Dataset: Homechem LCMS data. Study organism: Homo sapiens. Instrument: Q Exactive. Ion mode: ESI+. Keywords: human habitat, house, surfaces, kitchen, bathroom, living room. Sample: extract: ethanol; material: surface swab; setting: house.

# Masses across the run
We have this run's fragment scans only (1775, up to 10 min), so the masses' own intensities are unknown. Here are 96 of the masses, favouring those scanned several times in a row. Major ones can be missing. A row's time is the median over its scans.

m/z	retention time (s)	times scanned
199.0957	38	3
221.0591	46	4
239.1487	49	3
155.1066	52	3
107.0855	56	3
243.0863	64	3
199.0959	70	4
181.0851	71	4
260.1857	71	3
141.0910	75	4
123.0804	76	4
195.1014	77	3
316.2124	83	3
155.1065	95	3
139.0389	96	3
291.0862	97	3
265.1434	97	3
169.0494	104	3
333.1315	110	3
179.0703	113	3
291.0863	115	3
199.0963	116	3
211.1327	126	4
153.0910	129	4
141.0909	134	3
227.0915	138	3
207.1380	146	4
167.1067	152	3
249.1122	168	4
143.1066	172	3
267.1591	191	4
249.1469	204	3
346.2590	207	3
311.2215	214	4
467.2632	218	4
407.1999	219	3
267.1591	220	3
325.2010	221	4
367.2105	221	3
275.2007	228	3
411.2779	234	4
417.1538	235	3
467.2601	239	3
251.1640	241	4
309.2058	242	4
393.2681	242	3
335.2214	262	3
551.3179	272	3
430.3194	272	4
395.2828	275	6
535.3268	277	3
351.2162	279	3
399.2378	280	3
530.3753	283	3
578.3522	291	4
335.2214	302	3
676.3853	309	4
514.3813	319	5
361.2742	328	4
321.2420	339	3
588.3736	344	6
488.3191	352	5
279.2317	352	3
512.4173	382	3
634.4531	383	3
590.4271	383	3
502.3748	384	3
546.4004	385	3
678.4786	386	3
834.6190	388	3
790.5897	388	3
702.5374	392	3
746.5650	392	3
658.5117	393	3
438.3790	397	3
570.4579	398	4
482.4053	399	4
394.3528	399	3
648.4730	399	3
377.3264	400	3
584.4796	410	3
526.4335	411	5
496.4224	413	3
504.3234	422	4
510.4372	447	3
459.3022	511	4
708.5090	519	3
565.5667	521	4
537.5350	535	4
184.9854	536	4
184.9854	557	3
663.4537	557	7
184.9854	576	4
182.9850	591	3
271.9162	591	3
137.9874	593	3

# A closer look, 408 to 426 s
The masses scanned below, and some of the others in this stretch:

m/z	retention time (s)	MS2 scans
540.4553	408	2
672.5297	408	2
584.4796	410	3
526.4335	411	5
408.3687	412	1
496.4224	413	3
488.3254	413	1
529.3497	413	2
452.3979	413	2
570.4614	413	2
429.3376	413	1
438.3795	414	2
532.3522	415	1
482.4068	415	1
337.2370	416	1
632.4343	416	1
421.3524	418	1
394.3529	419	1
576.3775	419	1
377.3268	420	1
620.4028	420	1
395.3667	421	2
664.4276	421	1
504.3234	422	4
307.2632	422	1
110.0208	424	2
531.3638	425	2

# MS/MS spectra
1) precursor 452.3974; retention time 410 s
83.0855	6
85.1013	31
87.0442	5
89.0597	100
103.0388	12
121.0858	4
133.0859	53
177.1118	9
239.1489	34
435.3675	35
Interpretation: Likely CCCCCCCCCCCCCCOCCOCCOCCOCCOCCO or a close isomer (C24H50O6, [M+NH4]+).
Peak assignments: 435.3675 C24H51O6+ (NH3 lost); 239.1489 C10H23O6+; 103.0388 C4H7O3+; 87.0442 C4H7O2+; 85.1013 C6H13+; 83.0855 C6H11+

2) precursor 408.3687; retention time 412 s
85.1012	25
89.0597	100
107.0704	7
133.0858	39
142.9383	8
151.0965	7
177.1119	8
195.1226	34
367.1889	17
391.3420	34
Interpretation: [M+NH4]+ of C22H46O5; a weak lead is 2-[2-[2-(2-tetradecoxyethoxy)ethoxy]ethoxy]ethanol, CCCCCCCCCCCCCCOCCOCCOCCOCCO or something close to it.
Peak assignments: 391.3420 C22H47O5+ (NH3 lost); 195.1226 C8H19O5+; 151.0965 C6H15O4+; 107.0704 C4H11O3+; 85.1012 C6H13+

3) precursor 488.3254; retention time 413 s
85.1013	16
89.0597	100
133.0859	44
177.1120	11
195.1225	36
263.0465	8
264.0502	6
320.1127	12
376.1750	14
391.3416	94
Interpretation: Likely CCCCCCCCCCCCCCOCCOCCOCCOCCOS(=O)(=O)O or a close isomer (C22H46O8S, [M+NH4]+). Likely class: Organic sulfuric acids and derivatives.
Peak assignments: 391.3416 C22H47O5+ (H3NO3S lost); 195.1225 C8H19O5+; 177.1120 C8H17O4+; 133.0859 C6H13O3+; 89.0597 C4H9O2+; 85.1013 C6H13+

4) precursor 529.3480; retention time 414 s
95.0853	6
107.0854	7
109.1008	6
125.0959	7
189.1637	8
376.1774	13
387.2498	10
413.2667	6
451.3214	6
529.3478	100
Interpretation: Best ion formula, uncertain: C30H50NaO6+. A better scan would help confirm this.
Peak assignments: 529.3478 C30H50NaO6+ precursor; 451.3214 C30H43O3+; 413.2667 C24H38NaO4+; 387.2498 C22H36NaO4+; 189.1637 C14H21+; 109.1008 C8H13+; 107.0854 C8H11+; 95.0853 C7H11+

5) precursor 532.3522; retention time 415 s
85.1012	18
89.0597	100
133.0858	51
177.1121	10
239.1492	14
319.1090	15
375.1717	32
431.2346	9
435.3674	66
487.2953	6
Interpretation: [M+NH4]+ of C24H50O9S; a weak lead is CCCCCCCCCCCCCCOCCOCCOCCOCCOCCOS(=O)(=O)O or something close to it.
Peak assignments: 487.2953 C22H47O9S+ (C2H7N lost); 435.3674 C24H51O6+ (H3NO3S lost); 239.1492 C10H23O6+; 177.1121 C8H17O4+; 133.0858 C6H13O3+; 89.0597 C4H9O2+; 85.1012 C6H13+

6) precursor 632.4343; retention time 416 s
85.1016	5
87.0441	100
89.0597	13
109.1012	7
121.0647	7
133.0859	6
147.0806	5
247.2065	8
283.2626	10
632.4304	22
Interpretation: [M+NH4]+ of C33H58O10; best candidate, uncertain: CCCCCCCCCc1ccc(OCCOCCOCCOCCOCCOCCOCCOCCOC(C)=O)cc1. Likely class: Phenol ethers.
Candidates for C33H58O10 [M+NH4]+, with the chance of each: CCCCCCCCCc1ccc(OCCOCCOCCOCCOCCOCCOCCOCCOC(C)=O)cc1, p=61%; CCCCCCCCCc1ccc(OCCOCCOCCOCCOCCOCCOCCOCCOCC=O)cc1, p=5%; none of these, p=34%
Peak assignments: 632.4304 C33H62NO10+ precursor; 283.2626 C18H35O2+; 247.2065 C17H27O+; 147.0806 C10H11O+; 133.0859 C6H13O3+; 121.0647 C8H9O+; 109.1012 C8H13+; 89.0597 C4H9O2+; 87.0441 C4H7O2+; 85.1016 C6H13+

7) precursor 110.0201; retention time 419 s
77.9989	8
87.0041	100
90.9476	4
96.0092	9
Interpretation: Likely inorganic or metal-containing ion.

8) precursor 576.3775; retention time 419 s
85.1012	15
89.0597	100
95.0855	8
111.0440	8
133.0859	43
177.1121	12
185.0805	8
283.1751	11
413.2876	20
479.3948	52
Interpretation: Likely formula C26H54O10S ([M+NH4]+, ion C26H58NO10S+). A better scan would help confirm this.
Candidates for C26H54O10S [M+NH4]+, with the chance of each: CCCCCCCCCCCCCCOCCOCCOCCOCCOCCOCCOS(=O)(=O)O, p=39%; none of these, p=61%
Peak assignments: 479.3948 C26H55O7+ (H3NO3S lost); 413.2876 C23H41O6+; 283.1751 C12H27O7+; 185.0805 C9H13O4+; 177.1121 C8H17O4+; 133.0859 C6H13O3+; 111.0440 C6H7O2+; 95.0855 C7H11+; 89.0597 C4H9O2+; 85.1012 C6H13+

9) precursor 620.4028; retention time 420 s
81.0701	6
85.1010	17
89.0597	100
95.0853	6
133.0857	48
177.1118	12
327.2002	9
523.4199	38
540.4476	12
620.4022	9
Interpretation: Likely CCCCCCCCCCCCCCOCCOCCOCCOCCOCCOCCOCCOS(=O)(=O)O or a close isomer (C28H58O11S, [M+NH4]+). Likely class: Organic sulfuric acids and derivatives.
Peak assignments: 620.4022 C28H62NO11S+ precursor; 523.4199 C28H59O8+ (H3NO3S lost); 177.1118 C8H17O4+; 133.0857 C6H13O3+; 95.0853 C7H11+; 89.0597 C4H9O2+; 85.1010 C6H13+; 81.0701 C6H9+

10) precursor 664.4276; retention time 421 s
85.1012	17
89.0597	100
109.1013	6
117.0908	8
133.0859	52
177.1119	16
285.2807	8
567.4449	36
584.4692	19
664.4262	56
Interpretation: [M+NH4]+ of C30H62O12S; a weak lead is CCCCCCCCCCCCCCOCCOCCOCCOCCOCCOCCOCCOCCOS(=O)(=O)O or something close to it.
Peak assignments: 664.4262 C30H66NO12S+ precursor; 567.4449 C30H63O9+ (H3NO3S lost); 177.1119 C8H17O4+; 133.0859 C6H13O3+; 117.0908 C6H13O2+; 109.1013 C8H13+; 89.0597 C4H9O2+; 85.1012 C6H13+

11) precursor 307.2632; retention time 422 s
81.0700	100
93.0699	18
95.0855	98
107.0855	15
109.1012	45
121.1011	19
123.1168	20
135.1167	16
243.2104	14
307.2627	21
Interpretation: Likely formula C20H34O2 ([M+H]+, ion C20H35O2+). Likely class: Fatty Acyls.
Peak assignments: 307.2627 C20H35O2+ precursor; 243.2104 C18H27+; 135.1167 C10H15+; 123.1168 C9H15+; 109.1012 C8H13+; 107.0855 C8H11+; 95.0855 C7H11+; 93.0699 C7H9+; 81.0700 C6H9+

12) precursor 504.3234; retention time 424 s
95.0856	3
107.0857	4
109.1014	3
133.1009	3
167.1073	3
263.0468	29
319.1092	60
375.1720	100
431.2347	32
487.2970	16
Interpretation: [M+NH4]+ of C29H43O4P; best candidate, uncertain: CC(C)(C)c1cc2c(c(C(C)(C)C)c1)OP(=O)(O)Oc1c(cc(C(C)(C)C)cc1C(C)(C)C)C2.
Candidates for C29H43O4P [M+NH4]+, with the chance of each: CC(C)(C)c1cc2c(c(C(C)(C)C)c1)OP(=O)(O)Oc1c(cc(C(C)(C)C)cc1C(C)(C)C)C2, p=63%; none of these, p=37%
Peak assignments: 487.2970 C29H44O4P+ (NH3 lost); 431.2347 C25H36O4P+ (C4H11N lost); 375.1720 C21H28O4P+; 319.1092 C17H20O4P+; 263.0468 C13H12O4P+

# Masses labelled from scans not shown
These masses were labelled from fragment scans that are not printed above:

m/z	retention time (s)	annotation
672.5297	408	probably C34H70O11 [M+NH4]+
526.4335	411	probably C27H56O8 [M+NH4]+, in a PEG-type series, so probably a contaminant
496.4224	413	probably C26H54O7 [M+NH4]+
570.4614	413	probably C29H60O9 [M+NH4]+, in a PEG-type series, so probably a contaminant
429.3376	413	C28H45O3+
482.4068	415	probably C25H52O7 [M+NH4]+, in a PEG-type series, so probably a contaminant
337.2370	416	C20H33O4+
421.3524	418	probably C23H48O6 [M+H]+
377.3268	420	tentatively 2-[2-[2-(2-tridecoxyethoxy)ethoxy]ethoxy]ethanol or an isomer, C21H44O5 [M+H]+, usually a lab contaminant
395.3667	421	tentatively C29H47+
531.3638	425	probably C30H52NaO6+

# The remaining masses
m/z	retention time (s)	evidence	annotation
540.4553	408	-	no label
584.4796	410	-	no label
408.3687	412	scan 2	tentatively 2-[2-[2-(2-tetradecoxyethoxy)ethoxy]ethoxy]ethanol or an isomer, C22H46O5 [M+NH4]+, usually a lab contaminant
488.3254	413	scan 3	likely CCCCCCCCCCCCCCOCCOCCOCCOCCOS(=O)(=O)O or an isomer, C22H46O8S [M+NH4]+, usually a lab contaminant
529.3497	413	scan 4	tentatively C30H50NaO6+
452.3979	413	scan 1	likely CCCCCCCCCCCCCCOCCOCCOCCOCCOCCO or an isomer, C24H50O6 [M+NH4]+, usually a lab contaminant
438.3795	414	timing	probably [M+NH4]+ of the molecule that gives 421.3524 (C23H48O6)
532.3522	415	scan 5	tentatively CCCCCCCCCCCCCCOCCOCCOCCOCCOCCOS(=O)(=O)O or an isomer, C24H50O9S [M+NH4]+, usually a lab contaminant
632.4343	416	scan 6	tentatively CCCCCCCCCc1ccc(OCCOCCOCCOCCOCCOCCOCCOCCOC(C)=O)cc1, C33H58O10 [M+NH4]+, usually a lab contaminant
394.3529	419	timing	probably [M+NH4]+ of the molecule that gives 377.3268 (C21H44O5), usually a lab contaminant
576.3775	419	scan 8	probably C26H54O10S [M+NH4]+, in a PEG-type series, so probably a contaminant
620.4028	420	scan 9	likely CCCCCCCCCCCCCCOCCOCCOCCOCCOCCOCCOCCOS(=O)(=O)O or an isomer, C28H58O11S [M+NH4]+, usually a lab contaminant
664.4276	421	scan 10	tentatively CCCCCCCCCCCCCCOCCOCCOCCOCCOCCOCCOCCOCCOS(=O)(=O)O or an isomer, C30H62O12S [M+NH4]+, usually a lab contaminant
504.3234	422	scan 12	tentatively CC(C)(C)c1cc2c(c(C(C)(C)C)c1)OP(=O)(O)Oc1c(cc(C(C)(C)C)cc1C(C)(C)C)C2, C29H43O4P [M+NH4]+, usually a lab contaminant
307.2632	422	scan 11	probably C20H34O2 [M+H]+
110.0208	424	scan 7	probably an inorganic or metal-containing ion

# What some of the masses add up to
- At 418 s, 2 masses probably come from one molecule, C23H48O6: 421.3524 [M+H]+ and 438.3795 [M+NH4]+.
- At 420 s, 2 masses probably come from one molecule, tentatively 2-[2-[2-(2-tridecoxyethoxy)ethoxy]ethoxy]ethanol or an isomer (C21H44O5), usually a lab contaminant: 377.3268 [M+H]+ and 394.3529 [M+NH4]+.